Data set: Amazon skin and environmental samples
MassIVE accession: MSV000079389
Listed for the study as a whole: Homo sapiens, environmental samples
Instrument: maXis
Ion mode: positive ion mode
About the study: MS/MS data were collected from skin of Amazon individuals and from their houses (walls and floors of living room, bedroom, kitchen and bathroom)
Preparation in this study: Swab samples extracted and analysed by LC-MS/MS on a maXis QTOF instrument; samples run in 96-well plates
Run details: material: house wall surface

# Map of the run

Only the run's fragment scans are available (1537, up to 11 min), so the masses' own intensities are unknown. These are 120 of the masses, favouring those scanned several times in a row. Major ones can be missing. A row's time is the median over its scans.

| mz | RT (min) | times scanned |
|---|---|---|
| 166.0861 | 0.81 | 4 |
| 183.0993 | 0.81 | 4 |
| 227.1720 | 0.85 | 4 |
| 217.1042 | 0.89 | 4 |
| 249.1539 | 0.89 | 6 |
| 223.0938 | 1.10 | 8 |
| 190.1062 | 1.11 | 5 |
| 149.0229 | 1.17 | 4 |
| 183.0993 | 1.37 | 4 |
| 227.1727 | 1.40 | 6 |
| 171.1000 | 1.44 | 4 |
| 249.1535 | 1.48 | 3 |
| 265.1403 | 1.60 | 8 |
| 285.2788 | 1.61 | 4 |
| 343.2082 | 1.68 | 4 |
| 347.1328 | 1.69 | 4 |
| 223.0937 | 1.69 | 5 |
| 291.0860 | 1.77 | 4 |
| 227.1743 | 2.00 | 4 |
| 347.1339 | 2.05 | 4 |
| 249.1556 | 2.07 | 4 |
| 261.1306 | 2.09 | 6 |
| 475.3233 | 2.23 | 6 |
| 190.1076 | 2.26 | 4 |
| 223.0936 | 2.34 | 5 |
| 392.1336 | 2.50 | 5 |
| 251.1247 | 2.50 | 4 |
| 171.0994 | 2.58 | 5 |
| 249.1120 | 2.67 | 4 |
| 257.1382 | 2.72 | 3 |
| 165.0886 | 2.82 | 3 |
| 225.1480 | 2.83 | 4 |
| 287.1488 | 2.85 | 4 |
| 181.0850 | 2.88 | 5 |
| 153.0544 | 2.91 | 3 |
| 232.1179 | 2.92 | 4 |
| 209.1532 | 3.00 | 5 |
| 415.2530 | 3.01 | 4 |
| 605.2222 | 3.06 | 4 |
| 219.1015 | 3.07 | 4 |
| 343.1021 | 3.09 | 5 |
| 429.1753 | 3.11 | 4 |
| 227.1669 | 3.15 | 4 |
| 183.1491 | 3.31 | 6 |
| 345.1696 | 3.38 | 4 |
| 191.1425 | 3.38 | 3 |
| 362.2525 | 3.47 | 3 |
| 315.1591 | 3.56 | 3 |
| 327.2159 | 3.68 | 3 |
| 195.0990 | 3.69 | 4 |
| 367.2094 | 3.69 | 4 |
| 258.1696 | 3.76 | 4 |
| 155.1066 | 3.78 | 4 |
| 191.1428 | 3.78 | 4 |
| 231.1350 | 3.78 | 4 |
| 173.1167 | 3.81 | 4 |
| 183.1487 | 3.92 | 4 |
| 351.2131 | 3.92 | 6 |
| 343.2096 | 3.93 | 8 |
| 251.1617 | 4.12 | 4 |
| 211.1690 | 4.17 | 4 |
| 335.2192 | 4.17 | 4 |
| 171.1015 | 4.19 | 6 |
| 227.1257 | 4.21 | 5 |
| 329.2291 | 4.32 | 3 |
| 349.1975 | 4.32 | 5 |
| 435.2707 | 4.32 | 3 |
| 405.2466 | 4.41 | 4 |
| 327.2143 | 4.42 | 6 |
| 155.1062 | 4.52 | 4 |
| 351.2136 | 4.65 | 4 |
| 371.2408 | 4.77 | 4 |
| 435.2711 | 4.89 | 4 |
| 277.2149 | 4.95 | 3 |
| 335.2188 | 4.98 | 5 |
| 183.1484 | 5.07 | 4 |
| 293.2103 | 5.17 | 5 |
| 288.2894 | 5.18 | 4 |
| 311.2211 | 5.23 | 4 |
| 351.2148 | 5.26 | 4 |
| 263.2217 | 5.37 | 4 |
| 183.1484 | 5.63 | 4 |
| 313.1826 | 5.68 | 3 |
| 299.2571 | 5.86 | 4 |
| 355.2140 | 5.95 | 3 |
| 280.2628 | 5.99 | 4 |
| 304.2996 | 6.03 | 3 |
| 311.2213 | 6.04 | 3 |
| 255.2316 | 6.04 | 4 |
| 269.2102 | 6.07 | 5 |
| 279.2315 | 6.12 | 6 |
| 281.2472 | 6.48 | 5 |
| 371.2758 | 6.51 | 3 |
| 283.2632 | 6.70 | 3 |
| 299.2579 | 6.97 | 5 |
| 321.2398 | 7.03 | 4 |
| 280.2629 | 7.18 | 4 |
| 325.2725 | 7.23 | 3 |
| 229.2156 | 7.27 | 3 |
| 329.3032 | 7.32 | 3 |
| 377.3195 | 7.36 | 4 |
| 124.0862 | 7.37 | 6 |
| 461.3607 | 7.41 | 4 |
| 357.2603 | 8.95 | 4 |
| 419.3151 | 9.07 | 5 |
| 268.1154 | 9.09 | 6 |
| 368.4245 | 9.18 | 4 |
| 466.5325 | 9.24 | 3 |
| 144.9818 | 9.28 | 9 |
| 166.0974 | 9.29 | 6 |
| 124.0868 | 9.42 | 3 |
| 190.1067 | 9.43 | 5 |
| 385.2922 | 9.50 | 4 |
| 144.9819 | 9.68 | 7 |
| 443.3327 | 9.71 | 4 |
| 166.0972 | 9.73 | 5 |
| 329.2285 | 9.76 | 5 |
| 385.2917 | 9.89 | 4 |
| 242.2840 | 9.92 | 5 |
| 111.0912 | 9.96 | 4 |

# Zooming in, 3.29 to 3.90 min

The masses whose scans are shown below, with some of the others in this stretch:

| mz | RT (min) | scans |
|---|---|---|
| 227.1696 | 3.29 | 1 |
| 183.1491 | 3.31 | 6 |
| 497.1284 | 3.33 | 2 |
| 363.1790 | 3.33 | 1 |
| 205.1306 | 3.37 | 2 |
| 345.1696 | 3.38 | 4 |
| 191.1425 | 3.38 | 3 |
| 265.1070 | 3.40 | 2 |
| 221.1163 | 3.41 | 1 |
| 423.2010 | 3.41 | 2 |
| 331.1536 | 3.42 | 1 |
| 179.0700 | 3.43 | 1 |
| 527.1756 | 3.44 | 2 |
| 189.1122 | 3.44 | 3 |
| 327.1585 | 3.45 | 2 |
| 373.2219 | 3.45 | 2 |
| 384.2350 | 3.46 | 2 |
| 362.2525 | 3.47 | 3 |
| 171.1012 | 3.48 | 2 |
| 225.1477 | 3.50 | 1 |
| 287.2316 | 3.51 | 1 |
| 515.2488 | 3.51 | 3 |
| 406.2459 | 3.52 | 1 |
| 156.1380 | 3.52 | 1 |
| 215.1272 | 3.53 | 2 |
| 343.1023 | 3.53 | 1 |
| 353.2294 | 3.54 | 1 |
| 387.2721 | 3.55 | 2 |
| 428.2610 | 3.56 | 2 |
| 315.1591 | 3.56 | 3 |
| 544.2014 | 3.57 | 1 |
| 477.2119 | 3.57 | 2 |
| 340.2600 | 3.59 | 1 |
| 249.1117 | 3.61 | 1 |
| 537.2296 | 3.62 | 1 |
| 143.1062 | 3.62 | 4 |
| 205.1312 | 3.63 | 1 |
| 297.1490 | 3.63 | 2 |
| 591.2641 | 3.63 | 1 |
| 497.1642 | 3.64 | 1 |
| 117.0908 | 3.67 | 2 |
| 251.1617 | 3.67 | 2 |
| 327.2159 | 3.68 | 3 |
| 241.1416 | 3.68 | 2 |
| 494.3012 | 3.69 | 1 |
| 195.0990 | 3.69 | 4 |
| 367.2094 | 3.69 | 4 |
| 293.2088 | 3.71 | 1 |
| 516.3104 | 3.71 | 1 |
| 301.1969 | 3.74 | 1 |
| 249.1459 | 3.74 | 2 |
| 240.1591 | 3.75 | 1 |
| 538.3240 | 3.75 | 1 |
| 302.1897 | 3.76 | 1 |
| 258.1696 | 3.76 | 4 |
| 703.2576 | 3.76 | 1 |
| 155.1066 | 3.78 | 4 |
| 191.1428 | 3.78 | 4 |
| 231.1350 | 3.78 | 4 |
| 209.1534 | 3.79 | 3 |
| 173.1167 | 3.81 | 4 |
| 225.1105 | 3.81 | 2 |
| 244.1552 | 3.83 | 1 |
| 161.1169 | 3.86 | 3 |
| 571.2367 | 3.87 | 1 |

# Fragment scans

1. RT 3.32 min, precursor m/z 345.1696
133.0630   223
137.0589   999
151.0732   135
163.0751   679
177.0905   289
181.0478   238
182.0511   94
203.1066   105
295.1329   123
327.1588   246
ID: [M+H-H2O]+ of C20H26O6; best candidate, uncertain: Secoisolariciresinol, COc1cc(CC(CO)C(CO)Cc2ccc(O)c(OC)c2)ccc1O. Estimated probability 0.57. Class: Dibenzylbutane lignans.
Peak formulas, by exact mass: 327.1588: C20H23O4+ | 295.1329: C19H19O3+ | 203.1066: C13H15O2+ | 177.0905: C11H13O2+ | 163.0751: C10H11O2+ | 137.0589: C8H9O2+
Candidates, with the chance of each: Secoisolariciresinol, COc1cc(CC(CO)C(CO)Cc2ccc(O)c(OC)c2)ccc1O as [M+H-H2O]+ (0.57) | 3,4-Divanillyltetrahydrofuran, COc1cc(CC2COCC2Cc2ccc(O)c(OC)c2)ccc1O as [M+H]+ (0.20) | not listed (0.23)

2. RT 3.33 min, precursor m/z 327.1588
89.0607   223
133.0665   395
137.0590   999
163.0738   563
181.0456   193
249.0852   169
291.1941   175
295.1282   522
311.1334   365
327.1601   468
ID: Appears at about the same time as scan 1, and together they fit one molecule, C20H26O6, as [M+H-H2O]+ there and [M+H-2H2O]+ here. That would make the ion C20H23O4+.

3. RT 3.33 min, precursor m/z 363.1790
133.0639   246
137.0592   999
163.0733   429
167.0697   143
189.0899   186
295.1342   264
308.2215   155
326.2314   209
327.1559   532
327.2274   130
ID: Comes out with scan 1, and the two masses fit one molecule, C20H26O6, as [M+H-H2O]+ there and [M+H]+ here. [M+H]+ of C20H26O6; a weak lead is Secoisolariciresinol, COc1cc(CC(CO)C(CO)Cc2ccc(O)c(OC)c2)ccc1O or something close to it. Estimated probability 0.50.
Peak formulas, by exact mass: 295.1342: C19H19O3+ | 189.0899: C12H13O2+ | 167.0697: C9H11O3+ | 137.0592: C8H9O2+ | 133.0639: C9H9O+
Candidates for C20H26O6 [M+H]+, with the chance of each: Secoisolariciresinol, COc1cc(CC(CO)C(CO)Cc2ccc(O)c(OC)c2)ccc1O (0.24) | Tetrahydrodehydrodiconiferyl alcohol, COc1cc(CC(CO)c2cc(CCCO)cc(OC)c2O)ccc1O (0.12) | COc1cc(CC(CO)C(CO)Cc2ccc(O)c(CO)c2)ccc1O (0.08) | not listed (0.56)

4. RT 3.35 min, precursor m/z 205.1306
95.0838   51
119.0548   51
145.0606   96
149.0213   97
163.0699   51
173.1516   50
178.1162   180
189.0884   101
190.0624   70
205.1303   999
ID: Best ion formula, uncertain: C10H18N2NaO+. This ion alone may not settle the call.

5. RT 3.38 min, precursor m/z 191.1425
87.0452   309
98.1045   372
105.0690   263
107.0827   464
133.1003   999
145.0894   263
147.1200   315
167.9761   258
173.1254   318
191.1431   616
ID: Best ion formula, uncertain: C13H19O+. Some main peaks are unassigned, so the spectrum may be mixed.

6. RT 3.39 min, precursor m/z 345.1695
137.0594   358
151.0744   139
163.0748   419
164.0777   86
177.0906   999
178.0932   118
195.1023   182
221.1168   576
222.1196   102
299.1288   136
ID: C20H25O5+; most likely C20H24O5 as [M+H]+. No structure assigned. Estimated probability 0.83.
Peak formulas, by exact mass: 299.1288: C18H19O4+ | 221.1168: C13H17O3+ | 195.1023: C11H15O3+ | 177.0906: C11H13O2+ | 163.0748: C10H11O2+ | 151.0744: C9H11O2+ | 137.0594: C8H9O2+
Candidates for C20H24O5 [M+H]+, with the chance of each: COc1cc(C2CCc3cc(CCCO)cc(OC)c3O2)ccc1O (in silico) (0.12) | COc1cc(C2Oc3c(OC)cc(CCCO)cc3C2C)ccc1O (0.04) | not listed (0.84)

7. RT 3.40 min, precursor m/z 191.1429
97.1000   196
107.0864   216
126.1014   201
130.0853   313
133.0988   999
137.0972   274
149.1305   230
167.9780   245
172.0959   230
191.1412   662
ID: Low-mass fragments fit 137.0972 C9H13O+, 107.0864 C8H11+. Formula: undetermined. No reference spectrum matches.

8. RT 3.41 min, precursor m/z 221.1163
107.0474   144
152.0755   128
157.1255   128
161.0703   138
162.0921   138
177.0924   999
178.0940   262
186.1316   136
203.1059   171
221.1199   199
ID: Mass differences fit H2O to 203.1059. Formula: undetermined. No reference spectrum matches.

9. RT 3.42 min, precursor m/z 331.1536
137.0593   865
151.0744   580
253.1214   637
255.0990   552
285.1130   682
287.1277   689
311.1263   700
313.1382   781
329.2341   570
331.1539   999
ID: C19H23O5+; most likely C19H22O5 as [M+H]+. No structure assigned.

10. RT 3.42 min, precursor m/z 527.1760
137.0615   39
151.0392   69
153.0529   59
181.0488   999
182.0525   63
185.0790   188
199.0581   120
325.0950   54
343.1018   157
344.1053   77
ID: C24H31O13+; most likely C24H30O13 as [M+H]+. No structure assigned. Estimated probability 0.90. Class: Tannins. This scan alone may not settle the call.
Peak formulas, by exact mass: 343.1018: C15H19O9+ | 181.0488: C9H9O4+ | 151.0392: C8H7O3+
Candidates for C24H30O13 [M+H]+, with the chance of each: COc1cc(C(=O)OCC2OC(Oc3c(OC)cc(CO)cc3OC)C(O)C(O)C2O)cc(OC)c1O (in silico) (0.07) | COc1cc(OC)c(OC2OC(COC(=O)c3cc(OC)c(O)c(OC)c3)C(O)C(O)C2O)c(OC)c1 (in silico) (0.06) | COc1cc(C(=O)OCC2OC(Oc3cc(OC)c(OC)c(OC)c3)C(O)C(O)C2O)cc(OC)c1O (0.04) | not listed (0.83)

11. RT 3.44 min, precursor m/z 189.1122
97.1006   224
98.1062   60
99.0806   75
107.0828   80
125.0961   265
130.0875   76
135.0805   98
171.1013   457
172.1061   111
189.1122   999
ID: [M+H]+ of C9H16O4; best candidate, uncertain: Azelaic acid, O=C(O)CCCCCCCC(=O)O. Estimated probability 0.64. Class: Fatty Acyls.
Peak formulas, by exact mass: 189.1122: C9H17O4+ (precursor) | 171.1013: C9H15O3+ | 135.0805: C9H11O+ | 125.0961: C8H13O+ | 99.0806: C6H11O+ | 97.1006: C7H13+
Candidates for C9H16O4 [M+H]+, with the chance of each: Azelaic acid, O=C(O)CCCCCCCC(=O)O (0.64) | not listed (0.36)

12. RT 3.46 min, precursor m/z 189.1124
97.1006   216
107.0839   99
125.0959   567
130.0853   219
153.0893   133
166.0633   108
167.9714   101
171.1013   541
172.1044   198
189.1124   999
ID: Composition C9H17O4+; not identified further.

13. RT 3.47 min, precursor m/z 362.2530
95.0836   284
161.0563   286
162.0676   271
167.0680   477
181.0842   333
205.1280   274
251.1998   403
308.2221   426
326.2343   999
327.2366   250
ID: Best ion formula, uncertain: C18H36NO6+. This scan alone may not settle the call. Some main peaks are unassigned, so the spectrum may be mixed.

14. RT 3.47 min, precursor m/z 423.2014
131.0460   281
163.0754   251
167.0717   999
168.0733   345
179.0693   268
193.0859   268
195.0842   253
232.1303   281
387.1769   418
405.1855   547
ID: C22H31O8+; most likely C22H30O8 as [M+H]+. No structure assigned. Some main peaks are unassigned, so the spectrum may be mixed.

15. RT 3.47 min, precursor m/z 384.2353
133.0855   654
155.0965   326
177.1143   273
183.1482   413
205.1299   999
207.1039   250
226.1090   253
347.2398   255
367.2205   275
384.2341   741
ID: Best ion formula, uncertain: C18H35NNaO6+. This ion alone may not settle the call.

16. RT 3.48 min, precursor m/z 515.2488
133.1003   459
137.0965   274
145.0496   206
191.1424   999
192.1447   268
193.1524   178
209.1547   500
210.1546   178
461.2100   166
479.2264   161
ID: Best ion formula, uncertain: C25H39O11+. Estimated probability 0.86.
Peak formulas, by exact mass: 479.2264: C25H35O9+ | 209.1547: C13H21O2+ | 191.1424: C13H19O+ | 145.0496: C6H9O4+ | 137.0965: C9H13O+ | 133.1003: C10H13+

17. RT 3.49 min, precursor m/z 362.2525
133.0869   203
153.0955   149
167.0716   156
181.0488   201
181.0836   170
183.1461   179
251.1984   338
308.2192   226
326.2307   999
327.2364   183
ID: Best ion formula, uncertain: C18H36NO6+. This scan alone may not settle the call.

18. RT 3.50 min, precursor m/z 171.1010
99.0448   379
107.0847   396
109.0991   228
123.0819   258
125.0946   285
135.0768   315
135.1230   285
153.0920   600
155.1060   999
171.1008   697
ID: Best ion formula, uncertain: C9H15O3+.

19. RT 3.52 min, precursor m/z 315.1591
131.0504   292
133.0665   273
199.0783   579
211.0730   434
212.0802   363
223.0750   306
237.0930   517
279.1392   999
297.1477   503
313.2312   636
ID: C19H23O4+; most likely C19H22O4 as [M+H]+. No structure assigned. Some main peaks are unassigned, so the spectrum may be mixed.

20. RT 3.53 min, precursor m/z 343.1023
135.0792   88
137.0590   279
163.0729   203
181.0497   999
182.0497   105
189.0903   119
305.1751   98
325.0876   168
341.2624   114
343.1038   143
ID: Best ion formula, uncertain: C15H19O9+. Estimated probability 0.55.
Peak formulas, by exact mass: 343.1038: C15H19O9+ (precursor) | 189.0903: C12H13O2+ | 181.0497: C9H9O4+ | 137.0590: C8H9O2+

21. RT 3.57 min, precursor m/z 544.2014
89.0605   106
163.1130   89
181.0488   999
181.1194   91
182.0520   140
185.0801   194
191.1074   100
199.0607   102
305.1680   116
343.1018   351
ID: Best ion formula, uncertain: C24H34NO13+. Estimated probability 0.63.
Peak formulas, by exact mass: 343.1018: C15H19O9+ | 199.0607: C9H11O5+ | 191.1074: C12H15O2+ | 185.0801: C9H13O4+ | 181.0488: C9H9O4+ | 89.0605: C4H9O2+
Candidates for C24H30O13 [M+NH4]+, with the chance of each: COc1cc(C(=O)OCC2OC(Oc3cc(OC)c(OC)c(OC)c3)C(O)C(O)C2O)cc(OC)c1O (0.10) | not listed (0.90)

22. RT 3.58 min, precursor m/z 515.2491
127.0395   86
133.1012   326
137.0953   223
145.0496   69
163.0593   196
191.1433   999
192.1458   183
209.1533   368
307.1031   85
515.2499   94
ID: C25H39O11+; most likely C25H38O11 as [M+H]+. No structure assigned. Estimated probability 0.85. Class: Saccharolipids.
Peak formulas, by exact mass: 515.2499: C25H39O11+ (precursor) | 307.1031: C12H19O9+ | 209.1533: C13H21O2+ | 191.1433: C13H19O+ | 163.0593: C6H11O5+ | 145.0496: C6H9O4+ | 137.0953: C9H13O+ | 133.1012: C10H13+ | 127.0395: C6H7O3+
Candidates for C25H38O11 [M+H]+, with the chance of each: CC1=CC(=O)CC(C)(C)C1C=CC(C)OC1OC(CO)C(O)C(OC(=O)CC(C)(O)CC(=O)O)C1O (in silico) (0.09) | CC1=CC(=O)CC(C)(C)C1C=CC(C)OC1OC(COC(=O)CC(C)(O)CC(=O)O)C(O)C(O)C1O (in silico) (0.09) | not listed (0.82)

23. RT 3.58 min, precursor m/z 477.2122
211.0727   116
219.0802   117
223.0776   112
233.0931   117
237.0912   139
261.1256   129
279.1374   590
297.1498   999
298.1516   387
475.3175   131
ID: C25H33O9+; most likely C25H32O9 as [M+H]+. No structure assigned. Estimated probability 0.76.
Peak formulas, by exact mass: 297.1498: C19H21O3+ | 279.1374: C19H19O2+ | 237.0912: C16H13O2+ | 219.0802: C16H11O+

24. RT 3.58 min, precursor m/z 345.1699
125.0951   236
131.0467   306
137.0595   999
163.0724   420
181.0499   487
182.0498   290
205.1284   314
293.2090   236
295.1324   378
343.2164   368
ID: C20H25O5+; most likely C20H24O5 as [M+H]+. No structure assigned. Some main peaks are unassigned, so the spectrum may be mixed.

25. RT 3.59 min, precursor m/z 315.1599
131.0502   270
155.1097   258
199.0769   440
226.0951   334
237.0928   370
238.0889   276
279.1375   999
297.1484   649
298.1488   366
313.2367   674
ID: C19H23O4+; most likely C19H22O4 as [M+H]+. No structure assigned.

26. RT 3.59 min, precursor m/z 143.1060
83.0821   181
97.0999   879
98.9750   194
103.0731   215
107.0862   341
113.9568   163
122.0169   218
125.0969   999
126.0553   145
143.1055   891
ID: Best ion formula, uncertain: C8H15O2+. This scan alone may not settle the call.

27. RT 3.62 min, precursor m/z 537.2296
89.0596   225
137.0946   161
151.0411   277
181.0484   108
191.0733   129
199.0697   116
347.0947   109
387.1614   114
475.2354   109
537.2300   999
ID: Best ion formula, uncertain: C25H38NaO11+. This ion alone may not settle the call.

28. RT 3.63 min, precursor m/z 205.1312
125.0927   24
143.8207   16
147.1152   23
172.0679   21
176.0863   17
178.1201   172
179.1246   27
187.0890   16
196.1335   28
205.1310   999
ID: Best ion formula, uncertain: C10H18N2NaO+. This scan alone may not settle the call. Estimated probability 0.83.
Peak formulas, by exact mass: 205.1310: C10H18N2NaO+ (precursor) | 178.1201: C9H17NNaO+ | 125.0927: C6H14NaO+

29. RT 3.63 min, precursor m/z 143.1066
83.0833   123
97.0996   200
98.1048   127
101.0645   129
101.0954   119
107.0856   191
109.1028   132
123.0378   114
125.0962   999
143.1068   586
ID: C8H15O2+; most likely C8H14O2 as [M+H]+. No structure assigned. Estimated probability 0.91. Class: Lactones. This scan alone may not settle the call.
Peak formulas, by exact mass: 143.1068: C8H15O2+ (precursor) | 125.0962: C8H13O+ | 107.0856: C8H11+ | 101.0954: C6H13O+
Candidates for C8H14O2 [M+H]+, with the chance of each: CCCC1CCCC(=O)O1 (0.34) | gamma-Octanolactone, CCCCC1CCC(=O)O1 (0.11) | not listed (0.55)

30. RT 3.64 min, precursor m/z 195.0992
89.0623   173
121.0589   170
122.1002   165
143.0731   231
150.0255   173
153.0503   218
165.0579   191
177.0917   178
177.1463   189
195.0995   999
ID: Composition C9H16NaO3+; not identified further. This ion alone may not settle the call.

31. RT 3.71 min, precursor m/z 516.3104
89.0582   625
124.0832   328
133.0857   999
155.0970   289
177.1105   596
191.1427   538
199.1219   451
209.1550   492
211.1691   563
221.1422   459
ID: Formula: undetermined. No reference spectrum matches.

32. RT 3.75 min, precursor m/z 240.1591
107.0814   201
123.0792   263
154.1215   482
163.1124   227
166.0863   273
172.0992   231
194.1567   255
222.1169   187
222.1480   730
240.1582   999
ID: Composition C13H22NO3+; not identified further.

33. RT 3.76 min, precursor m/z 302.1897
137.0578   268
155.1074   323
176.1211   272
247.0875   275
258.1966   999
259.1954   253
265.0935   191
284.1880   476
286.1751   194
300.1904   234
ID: Low-mass fragments fit 155.1074 C9H15O2+. Formula: undetermined. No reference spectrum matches.

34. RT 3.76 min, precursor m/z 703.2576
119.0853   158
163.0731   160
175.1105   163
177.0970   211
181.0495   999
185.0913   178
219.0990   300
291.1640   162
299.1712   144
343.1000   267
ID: Best ion formula, uncertain: C33H44NaO15+. Estimated probability 0.54.
Peak formulas, by exact mass: 343.1000: C13H20NaO9+ | 299.1712: C12H27O8+ | 219.0990: C11H16NaO3+ | 181.0495: C9H9O4+ | 175.1105: C10H16NaO+ | 163.0731: C8H12NaO2+ | 119.0853: C9H11+

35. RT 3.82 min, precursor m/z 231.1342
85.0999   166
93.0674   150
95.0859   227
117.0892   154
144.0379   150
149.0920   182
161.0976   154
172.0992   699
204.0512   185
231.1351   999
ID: Composition C13H20NaO2+; not identified further. This ion alone may not settle the call. Some main peaks are unassigned, so the spectrum may be mixed.

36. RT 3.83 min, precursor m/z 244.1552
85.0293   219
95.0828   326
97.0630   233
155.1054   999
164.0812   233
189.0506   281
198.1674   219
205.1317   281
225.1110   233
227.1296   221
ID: Best ion formula, uncertain: C12H22NO4+. Some main peaks are unassigned, so the spectrum may be mixed.

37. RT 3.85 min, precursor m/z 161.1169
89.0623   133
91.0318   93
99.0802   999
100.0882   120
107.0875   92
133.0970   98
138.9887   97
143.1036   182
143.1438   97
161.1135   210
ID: Best ion formula, uncertain: C8H17O3+. This scan alone may not settle the call. Estimated probability 0.73.
Peak formulas, by exact mass: 99.0802: C6H11O+
Candidates for C8H16O3 [M+H]+, with the chance of each: 5-(1,3-dioxolan-2-yl)pentan-2-ol, CC(O)CCCC1OCCO1 (0.07) | 2-hydroxyethyl hexanoate, CCCCCC(=O)OCCO (0.04) | not listed (0.89)

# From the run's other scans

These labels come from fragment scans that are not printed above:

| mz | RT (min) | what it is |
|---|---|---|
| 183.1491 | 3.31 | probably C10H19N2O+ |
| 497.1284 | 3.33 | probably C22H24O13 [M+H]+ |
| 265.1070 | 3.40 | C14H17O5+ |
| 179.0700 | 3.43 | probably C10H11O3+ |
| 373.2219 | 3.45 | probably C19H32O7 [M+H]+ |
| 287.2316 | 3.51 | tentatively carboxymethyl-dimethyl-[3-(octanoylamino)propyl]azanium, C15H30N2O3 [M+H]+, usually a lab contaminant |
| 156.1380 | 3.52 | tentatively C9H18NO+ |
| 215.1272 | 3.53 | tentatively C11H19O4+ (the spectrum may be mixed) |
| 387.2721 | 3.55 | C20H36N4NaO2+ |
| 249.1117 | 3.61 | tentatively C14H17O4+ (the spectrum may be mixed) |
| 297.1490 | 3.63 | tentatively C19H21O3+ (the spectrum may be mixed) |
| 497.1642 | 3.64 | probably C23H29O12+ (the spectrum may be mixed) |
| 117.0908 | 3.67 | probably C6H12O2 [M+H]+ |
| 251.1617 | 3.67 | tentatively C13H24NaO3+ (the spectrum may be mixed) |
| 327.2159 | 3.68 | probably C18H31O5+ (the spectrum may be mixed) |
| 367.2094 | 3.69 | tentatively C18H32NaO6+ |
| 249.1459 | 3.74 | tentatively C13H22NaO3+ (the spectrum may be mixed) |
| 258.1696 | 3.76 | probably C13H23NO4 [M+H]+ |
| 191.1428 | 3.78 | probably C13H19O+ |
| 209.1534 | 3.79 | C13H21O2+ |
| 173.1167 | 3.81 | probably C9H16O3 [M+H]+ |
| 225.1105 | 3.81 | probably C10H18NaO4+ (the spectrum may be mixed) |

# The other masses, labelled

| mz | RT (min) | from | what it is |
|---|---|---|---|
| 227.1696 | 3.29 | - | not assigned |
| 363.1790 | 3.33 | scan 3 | tentatively Secoisolariciresinol or an isomer, C20H26O6 [M+H]+ |
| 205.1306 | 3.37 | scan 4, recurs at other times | tentatively C10H18N2NaO+ (perhaps background, or a peak's tail) |
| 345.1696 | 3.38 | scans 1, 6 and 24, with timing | probably [M+H-H2O]+ of the molecule that gives 363.1790 (tentatively Secoisolariciresinol or an isomer) |
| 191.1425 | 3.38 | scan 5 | tentatively C13H19O+ (the spectrum may be mixed) |
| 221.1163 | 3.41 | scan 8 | not assigned |
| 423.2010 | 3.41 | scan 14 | probably C22H30O8 [M+H]+ (the spectrum may be mixed) |
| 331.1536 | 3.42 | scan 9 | probably C19H22O5 [M+H]+ |
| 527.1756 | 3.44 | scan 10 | probably C24H30O13 [M+H]+ |
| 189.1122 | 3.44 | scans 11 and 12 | tentatively Azelaic acid, C9H16O4 [M+H]+ |
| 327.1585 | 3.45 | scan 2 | probably C20H23O4+ (the spectrum may be mixed) |
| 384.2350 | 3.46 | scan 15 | tentatively C18H35NNaO6+ |
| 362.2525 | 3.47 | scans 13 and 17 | tentatively C18H36NO6+ (the spectrum may be mixed) |
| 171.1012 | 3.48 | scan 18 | tentatively C9H15O3+ |
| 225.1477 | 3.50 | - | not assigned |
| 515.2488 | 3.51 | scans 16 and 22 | probably C25H38O11 [M+H]+ |
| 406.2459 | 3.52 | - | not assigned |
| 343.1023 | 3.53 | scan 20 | tentatively C15H19O9+ |
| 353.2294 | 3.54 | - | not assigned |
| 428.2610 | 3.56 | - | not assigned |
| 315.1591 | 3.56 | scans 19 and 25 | probably C19H22O4 [M+H]+ (the spectrum may be mixed) |
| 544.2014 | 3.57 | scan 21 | tentatively C24H34NO13+ |
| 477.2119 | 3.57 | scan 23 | probably C25H32O9 [M+H]+ |
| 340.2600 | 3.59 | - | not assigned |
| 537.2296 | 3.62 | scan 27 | tentatively C25H38NaO11+ |
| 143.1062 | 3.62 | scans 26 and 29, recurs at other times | probably C8H14O2 [M+H]+ (perhaps background, or a peak's tail) |
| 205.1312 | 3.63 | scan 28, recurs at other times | tentatively C10H18N2NaO+ (perhaps background, or a peak's tail) |
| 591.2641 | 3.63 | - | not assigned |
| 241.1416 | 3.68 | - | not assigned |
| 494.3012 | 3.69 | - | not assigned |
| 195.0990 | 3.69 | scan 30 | probably C9H16NaO3+ |
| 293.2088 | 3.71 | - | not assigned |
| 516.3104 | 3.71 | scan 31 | not assigned |
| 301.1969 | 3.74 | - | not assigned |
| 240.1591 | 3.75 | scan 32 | probably C13H22NO3+ |
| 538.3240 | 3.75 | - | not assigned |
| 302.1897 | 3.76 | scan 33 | not assigned |
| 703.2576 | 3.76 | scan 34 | tentatively C33H44NaO15+ |
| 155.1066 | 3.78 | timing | probably [M+H-H2O]+ of the molecule that gives 173.1167 (C9H16O3) |
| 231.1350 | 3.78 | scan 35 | probably C13H20NaO2+ (the spectrum may be mixed) |
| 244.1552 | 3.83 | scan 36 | tentatively C12H22NO4+ (the spectrum may be mixed) |
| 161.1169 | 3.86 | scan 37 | tentatively C8H17O3+ |
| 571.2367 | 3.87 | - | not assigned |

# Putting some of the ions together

- At 3.33 min, 2 masses probably come from one molecule, tentatively Secoisolariciresinol or an isomer (C20H26O6): 363.1790 [M+H]+ and 345.1696 [M+H-H2O]+.
- At 3.81 min, 2 masses probably come from one molecule, C9H16O3: 173.1167 [M+H]+ and 155.1066 [M+H-H2O]+.